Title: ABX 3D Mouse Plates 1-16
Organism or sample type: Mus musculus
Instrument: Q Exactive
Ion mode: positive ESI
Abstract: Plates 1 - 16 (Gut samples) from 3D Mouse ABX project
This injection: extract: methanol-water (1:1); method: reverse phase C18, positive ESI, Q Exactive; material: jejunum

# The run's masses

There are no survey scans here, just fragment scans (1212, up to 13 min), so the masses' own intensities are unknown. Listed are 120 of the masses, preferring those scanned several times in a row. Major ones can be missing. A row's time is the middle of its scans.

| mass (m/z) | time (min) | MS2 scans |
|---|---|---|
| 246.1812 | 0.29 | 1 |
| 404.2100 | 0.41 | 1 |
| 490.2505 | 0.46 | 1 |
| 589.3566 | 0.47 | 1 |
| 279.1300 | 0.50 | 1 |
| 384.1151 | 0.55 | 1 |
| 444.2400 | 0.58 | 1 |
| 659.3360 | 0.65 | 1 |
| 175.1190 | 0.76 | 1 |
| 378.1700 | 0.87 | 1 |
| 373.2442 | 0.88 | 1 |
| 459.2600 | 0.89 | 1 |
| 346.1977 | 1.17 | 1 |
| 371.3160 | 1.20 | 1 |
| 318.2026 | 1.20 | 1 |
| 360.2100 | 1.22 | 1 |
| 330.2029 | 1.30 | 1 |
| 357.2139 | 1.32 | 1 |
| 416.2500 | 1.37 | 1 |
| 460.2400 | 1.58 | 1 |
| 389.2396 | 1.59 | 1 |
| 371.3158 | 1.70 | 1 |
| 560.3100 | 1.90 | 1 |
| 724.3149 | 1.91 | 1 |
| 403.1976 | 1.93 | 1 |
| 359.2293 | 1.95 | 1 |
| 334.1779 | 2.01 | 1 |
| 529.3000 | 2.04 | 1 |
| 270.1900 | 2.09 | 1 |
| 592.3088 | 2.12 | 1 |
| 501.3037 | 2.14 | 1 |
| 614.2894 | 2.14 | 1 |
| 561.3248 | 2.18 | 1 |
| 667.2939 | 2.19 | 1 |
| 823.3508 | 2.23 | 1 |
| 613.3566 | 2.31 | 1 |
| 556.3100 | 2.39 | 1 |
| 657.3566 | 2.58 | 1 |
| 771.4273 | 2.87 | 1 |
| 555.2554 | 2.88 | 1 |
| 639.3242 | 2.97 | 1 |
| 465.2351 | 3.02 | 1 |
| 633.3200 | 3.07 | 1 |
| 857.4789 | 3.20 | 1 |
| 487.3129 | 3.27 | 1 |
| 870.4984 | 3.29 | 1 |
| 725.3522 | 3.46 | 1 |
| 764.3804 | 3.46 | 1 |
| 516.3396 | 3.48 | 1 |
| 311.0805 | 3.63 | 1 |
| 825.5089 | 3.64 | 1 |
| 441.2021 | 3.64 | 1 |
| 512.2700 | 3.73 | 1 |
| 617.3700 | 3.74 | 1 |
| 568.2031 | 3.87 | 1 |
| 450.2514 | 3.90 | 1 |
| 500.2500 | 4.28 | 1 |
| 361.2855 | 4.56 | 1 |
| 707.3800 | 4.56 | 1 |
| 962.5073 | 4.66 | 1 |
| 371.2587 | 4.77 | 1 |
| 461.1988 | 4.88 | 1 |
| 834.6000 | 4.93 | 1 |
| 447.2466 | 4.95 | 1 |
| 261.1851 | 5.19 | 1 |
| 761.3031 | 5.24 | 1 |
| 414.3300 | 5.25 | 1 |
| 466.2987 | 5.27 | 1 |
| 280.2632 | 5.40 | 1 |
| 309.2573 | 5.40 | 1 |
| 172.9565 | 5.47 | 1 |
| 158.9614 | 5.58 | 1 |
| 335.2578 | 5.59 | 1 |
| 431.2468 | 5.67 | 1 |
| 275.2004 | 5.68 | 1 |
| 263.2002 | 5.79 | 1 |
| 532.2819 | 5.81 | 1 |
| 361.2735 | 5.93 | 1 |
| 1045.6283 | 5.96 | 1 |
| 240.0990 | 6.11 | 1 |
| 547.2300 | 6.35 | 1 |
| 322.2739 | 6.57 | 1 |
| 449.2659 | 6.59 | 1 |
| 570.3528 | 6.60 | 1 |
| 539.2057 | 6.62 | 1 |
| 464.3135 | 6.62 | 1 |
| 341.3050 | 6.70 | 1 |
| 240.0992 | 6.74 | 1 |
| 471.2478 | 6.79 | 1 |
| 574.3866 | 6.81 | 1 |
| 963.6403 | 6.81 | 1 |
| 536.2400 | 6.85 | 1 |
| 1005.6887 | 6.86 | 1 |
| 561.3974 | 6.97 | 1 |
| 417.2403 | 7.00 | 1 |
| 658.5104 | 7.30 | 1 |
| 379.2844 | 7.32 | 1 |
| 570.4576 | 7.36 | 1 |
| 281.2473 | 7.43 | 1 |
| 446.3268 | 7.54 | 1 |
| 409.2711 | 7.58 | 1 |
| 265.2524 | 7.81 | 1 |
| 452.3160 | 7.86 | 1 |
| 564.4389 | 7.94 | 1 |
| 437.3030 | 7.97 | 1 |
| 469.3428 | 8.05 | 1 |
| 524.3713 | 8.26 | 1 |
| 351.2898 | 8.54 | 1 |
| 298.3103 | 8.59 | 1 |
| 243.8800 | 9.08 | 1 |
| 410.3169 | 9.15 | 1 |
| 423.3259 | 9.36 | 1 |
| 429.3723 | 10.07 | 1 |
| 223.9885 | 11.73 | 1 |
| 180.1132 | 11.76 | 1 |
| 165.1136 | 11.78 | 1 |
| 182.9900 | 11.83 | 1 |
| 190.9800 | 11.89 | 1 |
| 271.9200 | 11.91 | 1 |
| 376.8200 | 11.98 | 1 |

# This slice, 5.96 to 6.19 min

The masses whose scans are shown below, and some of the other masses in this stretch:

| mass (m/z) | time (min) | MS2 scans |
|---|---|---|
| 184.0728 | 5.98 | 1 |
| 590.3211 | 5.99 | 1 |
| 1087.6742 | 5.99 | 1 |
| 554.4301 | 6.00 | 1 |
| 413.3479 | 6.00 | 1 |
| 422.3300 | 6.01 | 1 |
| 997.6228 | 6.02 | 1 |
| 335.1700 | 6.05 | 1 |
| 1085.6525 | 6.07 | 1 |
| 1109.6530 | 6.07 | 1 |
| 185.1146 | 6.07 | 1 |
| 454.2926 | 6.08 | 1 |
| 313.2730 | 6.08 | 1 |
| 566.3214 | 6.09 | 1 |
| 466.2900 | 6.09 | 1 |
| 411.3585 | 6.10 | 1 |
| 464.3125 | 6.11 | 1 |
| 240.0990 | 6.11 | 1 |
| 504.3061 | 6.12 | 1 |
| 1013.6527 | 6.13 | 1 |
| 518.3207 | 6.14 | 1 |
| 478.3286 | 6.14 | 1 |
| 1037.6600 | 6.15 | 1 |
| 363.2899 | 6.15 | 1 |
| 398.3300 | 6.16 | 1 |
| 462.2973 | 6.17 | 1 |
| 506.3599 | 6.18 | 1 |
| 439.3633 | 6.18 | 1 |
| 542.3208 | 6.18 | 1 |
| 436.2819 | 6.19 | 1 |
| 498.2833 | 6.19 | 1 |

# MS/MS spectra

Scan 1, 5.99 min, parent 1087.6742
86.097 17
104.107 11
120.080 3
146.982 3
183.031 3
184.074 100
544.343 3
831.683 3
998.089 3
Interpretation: Likely the lipid LPC 20:4 (C28H50NO7P, [2M+H]+). This ion alone may not settle the call.
Assigned peaks: m/z 86.097 C5H12N+ | m/z 104.107 C5H14NO+ | m/z 184.074 C5H15NO4P+

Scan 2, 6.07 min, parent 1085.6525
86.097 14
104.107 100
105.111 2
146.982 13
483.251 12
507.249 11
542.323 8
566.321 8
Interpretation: Tentative composition C54H100N2NaO14P2+.
Assigned peaks: m/z 86.097 C5H12N+ | m/z 104.107 C5H14NO+ | m/z 146.982 C2H5NaO4P+

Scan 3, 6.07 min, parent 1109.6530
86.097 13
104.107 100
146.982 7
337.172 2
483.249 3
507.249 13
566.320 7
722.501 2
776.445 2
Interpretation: Comes out with scan 1, and the two masses fit one molecule, C28H50NO7P, as [2M+H]+ there and [2M+Na]+ here. That would make the ion C56H100N2NaO14P2+.
Assigned peaks: m/z 86.097 C5H12N+ | m/z 104.107 C5H14NO+ | m/z 146.982 C2H5NaO4P+

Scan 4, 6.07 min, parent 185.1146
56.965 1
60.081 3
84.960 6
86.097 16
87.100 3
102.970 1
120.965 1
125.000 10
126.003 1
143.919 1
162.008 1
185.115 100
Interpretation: Reads as inorganic or metal-containing ion. This scan alone may not settle the call.

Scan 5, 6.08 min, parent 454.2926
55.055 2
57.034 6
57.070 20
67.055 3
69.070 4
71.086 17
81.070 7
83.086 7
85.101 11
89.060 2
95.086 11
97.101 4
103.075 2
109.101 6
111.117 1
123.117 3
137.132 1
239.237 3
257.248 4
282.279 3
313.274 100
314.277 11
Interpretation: Level 3: LPE 16:0 | C21H44NO7P | [M+H]+. The spectrum gives chain length, not branching or attachment site.
Assigned peaks: m/z 57.034 C3H5O+ | m/z 57.070 C4H9+ | m/z 69.070 C5H9+ | m/z 71.086 C5H11+ | m/z 81.070 C6H9+ | m/z 83.086 C6H11+ | m/z 85.101 C6H13+ | m/z 95.086 C7H11+ | m/z 109.101 C8H13+ | m/z 257.248 C16H33O2+ (loss of C5H12NO5P) | m/z 313.274 C19H37O3+ (loss of C2H8NO4P)

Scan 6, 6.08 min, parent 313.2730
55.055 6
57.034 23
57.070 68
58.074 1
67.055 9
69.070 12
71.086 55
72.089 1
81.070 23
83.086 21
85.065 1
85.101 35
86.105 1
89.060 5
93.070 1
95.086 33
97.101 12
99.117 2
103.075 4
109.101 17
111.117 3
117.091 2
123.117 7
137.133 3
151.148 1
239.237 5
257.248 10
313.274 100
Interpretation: Composition C19H37O3+; not identified further. Possibly formed in the source.
Assigned peaks: m/z 55.055 C4H7+ | m/z 57.034 C3H5O+ | m/z 57.070 C4H9+ | m/z 67.055 C5H7+ | m/z 69.070 C5H9+ | m/z 71.086 C5H11+ | m/z 81.070 C6H9+ | m/z 83.086 C6H11+ | m/z 85.101 C6H13+ | m/z 95.086 C7H11+ | m/z 97.101 C7H13+ | m/z 103.075 C5H11O2+ | m/z 109.101 C8H13+ | m/z 111.117 C8H15+ | m/z 123.117 C9H15+ (loss of C10H22O3) | m/z 137.133 C10H17+ (loss of C9H20O3) | m/z 239.237 C16H31O+ (loss of C3H6O2) | m/z 257.248 C16H33O2+ (loss of C3H4O) | m/z 313.274 C19H37O3+ (precursor)

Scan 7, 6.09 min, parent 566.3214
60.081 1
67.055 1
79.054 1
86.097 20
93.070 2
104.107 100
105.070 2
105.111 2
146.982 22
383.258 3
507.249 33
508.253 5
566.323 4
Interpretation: Tentatively the lipid LPC 20:4 (C28H50NO7P, [M+Na]+).
Assigned peaks: m/z 86.097 C5H12N+ | m/z 104.107 C5H14NO+ | m/z 146.982 C2H5NaO4P+ | m/z 507.249 C25H41NaO7P+ (loss of C3H9N) | m/z 566.323 C28H50NNaO7P+ (precursor)

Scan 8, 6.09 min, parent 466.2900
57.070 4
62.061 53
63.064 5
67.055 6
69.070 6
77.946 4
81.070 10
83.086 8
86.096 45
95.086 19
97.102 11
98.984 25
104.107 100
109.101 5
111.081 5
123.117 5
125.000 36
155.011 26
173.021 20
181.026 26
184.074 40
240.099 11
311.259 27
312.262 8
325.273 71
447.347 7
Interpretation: By mass alone: 111.081 C7H11O+, 104.107 C5H14NO+, 97.102 C7H13+, 95.086 C7H11+, 86.096 C5H12N+, 83.086 C6H11+, 81.070 C6H9+, 69.070 C5H9+, 67.055 C5H7+, 62.061 C2H8NO+. Commonly read as 104.107 (choline), though other structures fit. No confident formula. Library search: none.

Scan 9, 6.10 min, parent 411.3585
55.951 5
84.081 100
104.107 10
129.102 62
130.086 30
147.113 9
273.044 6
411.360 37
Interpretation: C24H47N2O3+; most likely C24H46N2O3 as [M+H]+. No structure assigned.
Assigned peaks: m/z 84.081 C5H10N+ | m/z 104.107 C5H14NO+ | m/z 130.086 C6H12NO2+ | m/z 147.113 C6H15N2O2+ | m/z 411.360 C24H47N2O3+ (precursor)

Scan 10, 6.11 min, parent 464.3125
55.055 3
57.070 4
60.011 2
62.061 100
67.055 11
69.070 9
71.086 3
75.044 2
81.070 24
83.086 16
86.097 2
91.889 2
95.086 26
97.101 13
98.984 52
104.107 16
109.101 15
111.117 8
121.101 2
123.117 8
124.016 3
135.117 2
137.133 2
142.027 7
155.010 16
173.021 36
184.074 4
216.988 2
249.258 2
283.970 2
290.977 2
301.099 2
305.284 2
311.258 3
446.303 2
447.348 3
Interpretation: Tentatively the lipid LPE O-18:2 (C23H46NO6P, [M+H]+).
Assigned peaks: m/z 57.070 C4H9+ | m/z 62.061 C2H8NO+ | m/z 67.055 C5H7+ | m/z 69.070 C5H9+ | m/z 81.070 C6H9+ | m/z 83.086 C6H11+ | m/z 95.086 C7H11+ | m/z 97.101 C7H13+ | m/z 98.984 H4O4P+ | m/z 104.107 C5H14NO+ | m/z 109.101 C8H13+ | m/z 111.117 C8H15+ | m/z 123.117 C9H15+ | m/z 142.027 C2H9NO4P+ | m/z 155.010 C3H8O5P+ | m/z 173.021 C3H10O6P+

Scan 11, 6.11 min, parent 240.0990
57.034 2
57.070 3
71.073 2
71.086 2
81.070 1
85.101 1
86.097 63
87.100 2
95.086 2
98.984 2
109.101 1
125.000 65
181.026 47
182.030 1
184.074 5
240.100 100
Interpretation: Tentatively C[N+](C)(C)CCOP(=O)(O)OCCC=O or a related isomer (C8H19NO5P, [M]+). Class: Organic phosphoric acids and derivatives.
Assigned peaks: m/z 86.097 C5H12N+ (loss of C3H7O5P) | m/z 125.000 C2H6O4P+ (loss of C6H13NO) | m/z 181.026 C5H10O5P+ (loss of C3H9N) | m/z 184.074 C5H15NO4P+ (loss of C3H4O) | m/z 240.100 C8H19NO5P+ (precursor)

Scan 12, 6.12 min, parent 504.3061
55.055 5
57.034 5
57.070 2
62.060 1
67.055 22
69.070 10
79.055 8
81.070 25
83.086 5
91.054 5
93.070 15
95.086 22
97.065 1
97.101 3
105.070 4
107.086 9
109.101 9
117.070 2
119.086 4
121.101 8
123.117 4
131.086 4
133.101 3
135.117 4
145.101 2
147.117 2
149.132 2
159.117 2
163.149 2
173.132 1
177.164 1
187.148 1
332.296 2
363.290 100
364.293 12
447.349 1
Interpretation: Fragments are those of a lysophosphatidylethanolamine. Mass fits LPE 20:3, C25H46NO7P, as [M+H]+. The chain is known only by its carbons and double bonds.
Assigned peaks: m/z 55.055 C4H7+ | m/z 57.034 C3H5O+ | m/z 67.055 C5H7+ | m/z 69.070 C5H9+ | m/z 79.055 C6H7+ | m/z 81.070 C6H9+ | m/z 83.086 C6H11+ | m/z 91.054 C7H7+ | m/z 93.070 C7H9+ | m/z 95.086 C7H11+ | m/z 107.086 C8H11+ | m/z 109.101 C8H13+ | m/z 121.101 C9H13+ | m/z 135.117 C10H15+ | m/z 363.290 C23H39O3+ (loss of C2H8NO4P)

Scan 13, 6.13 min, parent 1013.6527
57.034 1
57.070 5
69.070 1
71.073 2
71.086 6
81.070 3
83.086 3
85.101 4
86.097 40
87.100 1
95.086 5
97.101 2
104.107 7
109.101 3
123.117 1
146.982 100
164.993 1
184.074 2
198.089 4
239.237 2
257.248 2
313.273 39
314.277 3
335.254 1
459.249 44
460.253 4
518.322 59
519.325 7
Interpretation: Composition C48H100N2NaO14P2+; not identified further. Class: Glycerophospholipids.
Assigned peaks: m/z 57.070 C4H9+ | m/z 71.086 C5H11+ | m/z 86.097 C5H12N+ | m/z 95.086 C7H11+ | m/z 104.107 C5H14NO+ | m/z 146.982 C2H5NaO4P+ | m/z 518.322 C24H50NNaO7P+

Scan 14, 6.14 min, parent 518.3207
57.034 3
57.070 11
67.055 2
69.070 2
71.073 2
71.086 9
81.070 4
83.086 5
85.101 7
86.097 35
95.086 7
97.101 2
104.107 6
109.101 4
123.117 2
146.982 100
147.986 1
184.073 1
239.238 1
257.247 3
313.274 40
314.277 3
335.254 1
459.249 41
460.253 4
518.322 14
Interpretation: Composition C24H50NNaO7P+; not identified further.
Assigned peaks: m/z 57.070 C4H9+ | m/z 71.086 C5H11+ | m/z 81.070 C6H9+ | m/z 83.086 C6H11+ | m/z 85.101 C6H13+ | m/z 86.097 C5H12N+ | m/z 95.086 C7H11+ | m/z 104.107 C5H14NO+ | m/z 146.982 C2H5NaO4P+ | m/z 313.274 C19H37O3+ | m/z 459.249 C21H41NaO7P+ (loss of C3H9N) | m/z 518.322 C24H50NNaO7P+ (precursor)

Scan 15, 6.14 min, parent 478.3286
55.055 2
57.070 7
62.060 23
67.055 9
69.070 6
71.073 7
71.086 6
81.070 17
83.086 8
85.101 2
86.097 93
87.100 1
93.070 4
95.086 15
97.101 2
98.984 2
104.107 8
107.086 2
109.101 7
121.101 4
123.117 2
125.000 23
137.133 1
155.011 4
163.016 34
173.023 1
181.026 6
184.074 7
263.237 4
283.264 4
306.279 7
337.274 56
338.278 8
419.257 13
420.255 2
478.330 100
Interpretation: Likely the lipid LPC 16:0 (C24H50NO7P, [M+H-H2O]+).
Assigned peaks: m/z 57.070 C4H9+ | m/z 62.060 C2H8NO+ | m/z 67.055 C5H7+ | m/z 69.070 C5H9+ | m/z 71.086 C5H11+ | m/z 81.070 C6H9+ | m/z 83.086 C6H11+ | m/z 86.097 C5H12N+ | m/z 93.070 C7H9+ | m/z 95.086 C7H11+ | m/z 104.107 C5H14NO+ | m/z 109.101 C8H13+ | m/z 121.101 C9H13+ | m/z 125.000 C2H6O4P+ | m/z 155.011 C3H8O5P+ | m/z 163.016 C5H8O4P+ | m/z 181.026 C5H10O5P+ | m/z 184.074 C5H15NO4P+ | m/z 263.237 C18H31O+ | m/z 283.264 C18H35O2+ (loss of C6H14NO4P) | m/z 306.279 C20H36NO+ | m/z 337.274 C21H37O3+ | m/z 419.257 C21H40O6P+ (loss of C3H9N) | m/z 478.330 C24H49NO6P+ (precursor)

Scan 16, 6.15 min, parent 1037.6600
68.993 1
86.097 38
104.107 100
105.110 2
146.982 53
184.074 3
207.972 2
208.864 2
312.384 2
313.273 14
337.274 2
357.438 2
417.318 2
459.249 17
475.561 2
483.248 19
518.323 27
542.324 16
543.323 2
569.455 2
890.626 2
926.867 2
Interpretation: By mass alone: 104.107 C5H14NO+, 86.097 C5H12N+. Commonly read as 104.107 (choline), though other structures fit. No confident formula. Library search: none.

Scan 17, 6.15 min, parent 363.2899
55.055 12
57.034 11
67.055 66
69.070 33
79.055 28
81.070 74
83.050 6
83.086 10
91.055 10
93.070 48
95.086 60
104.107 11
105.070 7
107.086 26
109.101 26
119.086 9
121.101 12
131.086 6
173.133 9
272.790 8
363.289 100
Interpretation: C23H39O3+; most likely C23H40O4 as [M+H-H2O]+. No structure assigned.
Assigned peaks: m/z 55.055 C4H7+ | m/z 57.034 C3H5O+ | m/z 67.055 C5H7+ | m/z 69.070 C5H9+ | m/z 79.055 C6H7+ | m/z 81.070 C6H9+ | m/z 83.050 C5H7O+ | m/z 83.086 C6H11+ | m/z 91.055 C7H7+ | m/z 93.070 C7H9+ | m/z 95.086 C7H11+ | m/z 105.070 C8H9+ | m/z 107.086 C8H11+ | m/z 109.101 C8H13+ | m/z 119.086 C9H11+ | m/z 121.101 C9H13+ | m/z 131.086 C10H11+ | m/z 173.133 C13H17+ (loss of C10H22O3) | m/z 363.289 C23H39O3+ (precursor)

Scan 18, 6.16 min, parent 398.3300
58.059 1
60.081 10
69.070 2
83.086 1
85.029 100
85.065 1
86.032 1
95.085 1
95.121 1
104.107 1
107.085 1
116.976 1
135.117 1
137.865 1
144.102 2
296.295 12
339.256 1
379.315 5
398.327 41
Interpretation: By mass alone: 85.029 C4H5O2+, 60.081 C3H10N+. Commonly read as 85.029 (the acylcarnitine marker), though other structures fit. No confident formula. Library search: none.

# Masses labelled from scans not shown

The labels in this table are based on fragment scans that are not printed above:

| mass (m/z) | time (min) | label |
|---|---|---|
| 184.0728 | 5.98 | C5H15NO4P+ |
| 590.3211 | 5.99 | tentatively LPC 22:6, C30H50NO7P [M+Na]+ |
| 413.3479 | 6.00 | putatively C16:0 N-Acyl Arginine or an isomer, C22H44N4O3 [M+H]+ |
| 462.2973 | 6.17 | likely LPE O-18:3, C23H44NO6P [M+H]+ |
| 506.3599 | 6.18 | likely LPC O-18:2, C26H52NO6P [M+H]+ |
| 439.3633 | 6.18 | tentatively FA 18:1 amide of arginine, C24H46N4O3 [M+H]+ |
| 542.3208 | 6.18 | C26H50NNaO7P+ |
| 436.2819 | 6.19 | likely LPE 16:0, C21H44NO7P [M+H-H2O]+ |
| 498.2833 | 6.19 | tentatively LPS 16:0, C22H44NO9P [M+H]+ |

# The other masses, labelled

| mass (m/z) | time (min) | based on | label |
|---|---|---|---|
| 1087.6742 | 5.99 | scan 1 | likely LPC 20:4, C28H50NO7P [2M+H]+ |
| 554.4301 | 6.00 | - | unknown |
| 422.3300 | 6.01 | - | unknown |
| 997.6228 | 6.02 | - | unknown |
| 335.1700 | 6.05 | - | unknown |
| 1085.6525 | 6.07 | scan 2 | tentatively C54H100N2NaO14P2+ |
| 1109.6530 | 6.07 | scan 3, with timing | probably [2M+Na]+ of the molecule that gives 1087.6742 (likely LPC 20:4) |
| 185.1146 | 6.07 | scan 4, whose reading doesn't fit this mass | unknown |
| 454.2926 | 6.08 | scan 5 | LPE 16:0, C21H44NO7P [M+H]+ |
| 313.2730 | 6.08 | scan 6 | C19H37O3+ |
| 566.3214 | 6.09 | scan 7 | tentatively LPC 20:4, C28H50NO7P [M+Na]+ |
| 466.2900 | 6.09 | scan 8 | unknown |
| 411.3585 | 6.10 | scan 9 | probably C24H46N2O3 [M+H]+ |
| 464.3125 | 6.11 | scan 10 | tentatively LPE O-18:2, C23H46NO6P [M+H]+ |
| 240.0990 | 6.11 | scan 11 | tentatively C[N+](C)(C)CCOP(=O)(O)OCCC=O or an isomer, C8H19NO5P [M]+ |
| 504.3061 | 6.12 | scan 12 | LPE 20:3, C25H46NO7P [M+H]+ |
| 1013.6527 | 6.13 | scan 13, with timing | probably [2M+Na]+ of the molecule that gives 478.3286 (likely LPC 16:0) |
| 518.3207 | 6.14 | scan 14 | C24H50NNaO7P+ |
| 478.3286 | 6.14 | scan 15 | likely LPC 16:0, C24H50NO7P [M+H-H2O]+ |
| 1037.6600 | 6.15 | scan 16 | unknown |
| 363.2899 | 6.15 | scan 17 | probably C23H40O4 [M+H-H2O]+ |
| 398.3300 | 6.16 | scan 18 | unknown |

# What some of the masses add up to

- At 5.99 min, 2 masses probably come from one molecule, likely LPC 20:4 (C28H50NO7P): 1087.6742 [2M+H]+ and 1109.6530 [2M+Na]+.
- At 6.14 min, 2 masses probably come from one molecule, likely LPC 16:0 (C24H50NO7P): 478.3286 [M+H-H2O]+ and 1013.6527 [2M+Na]+.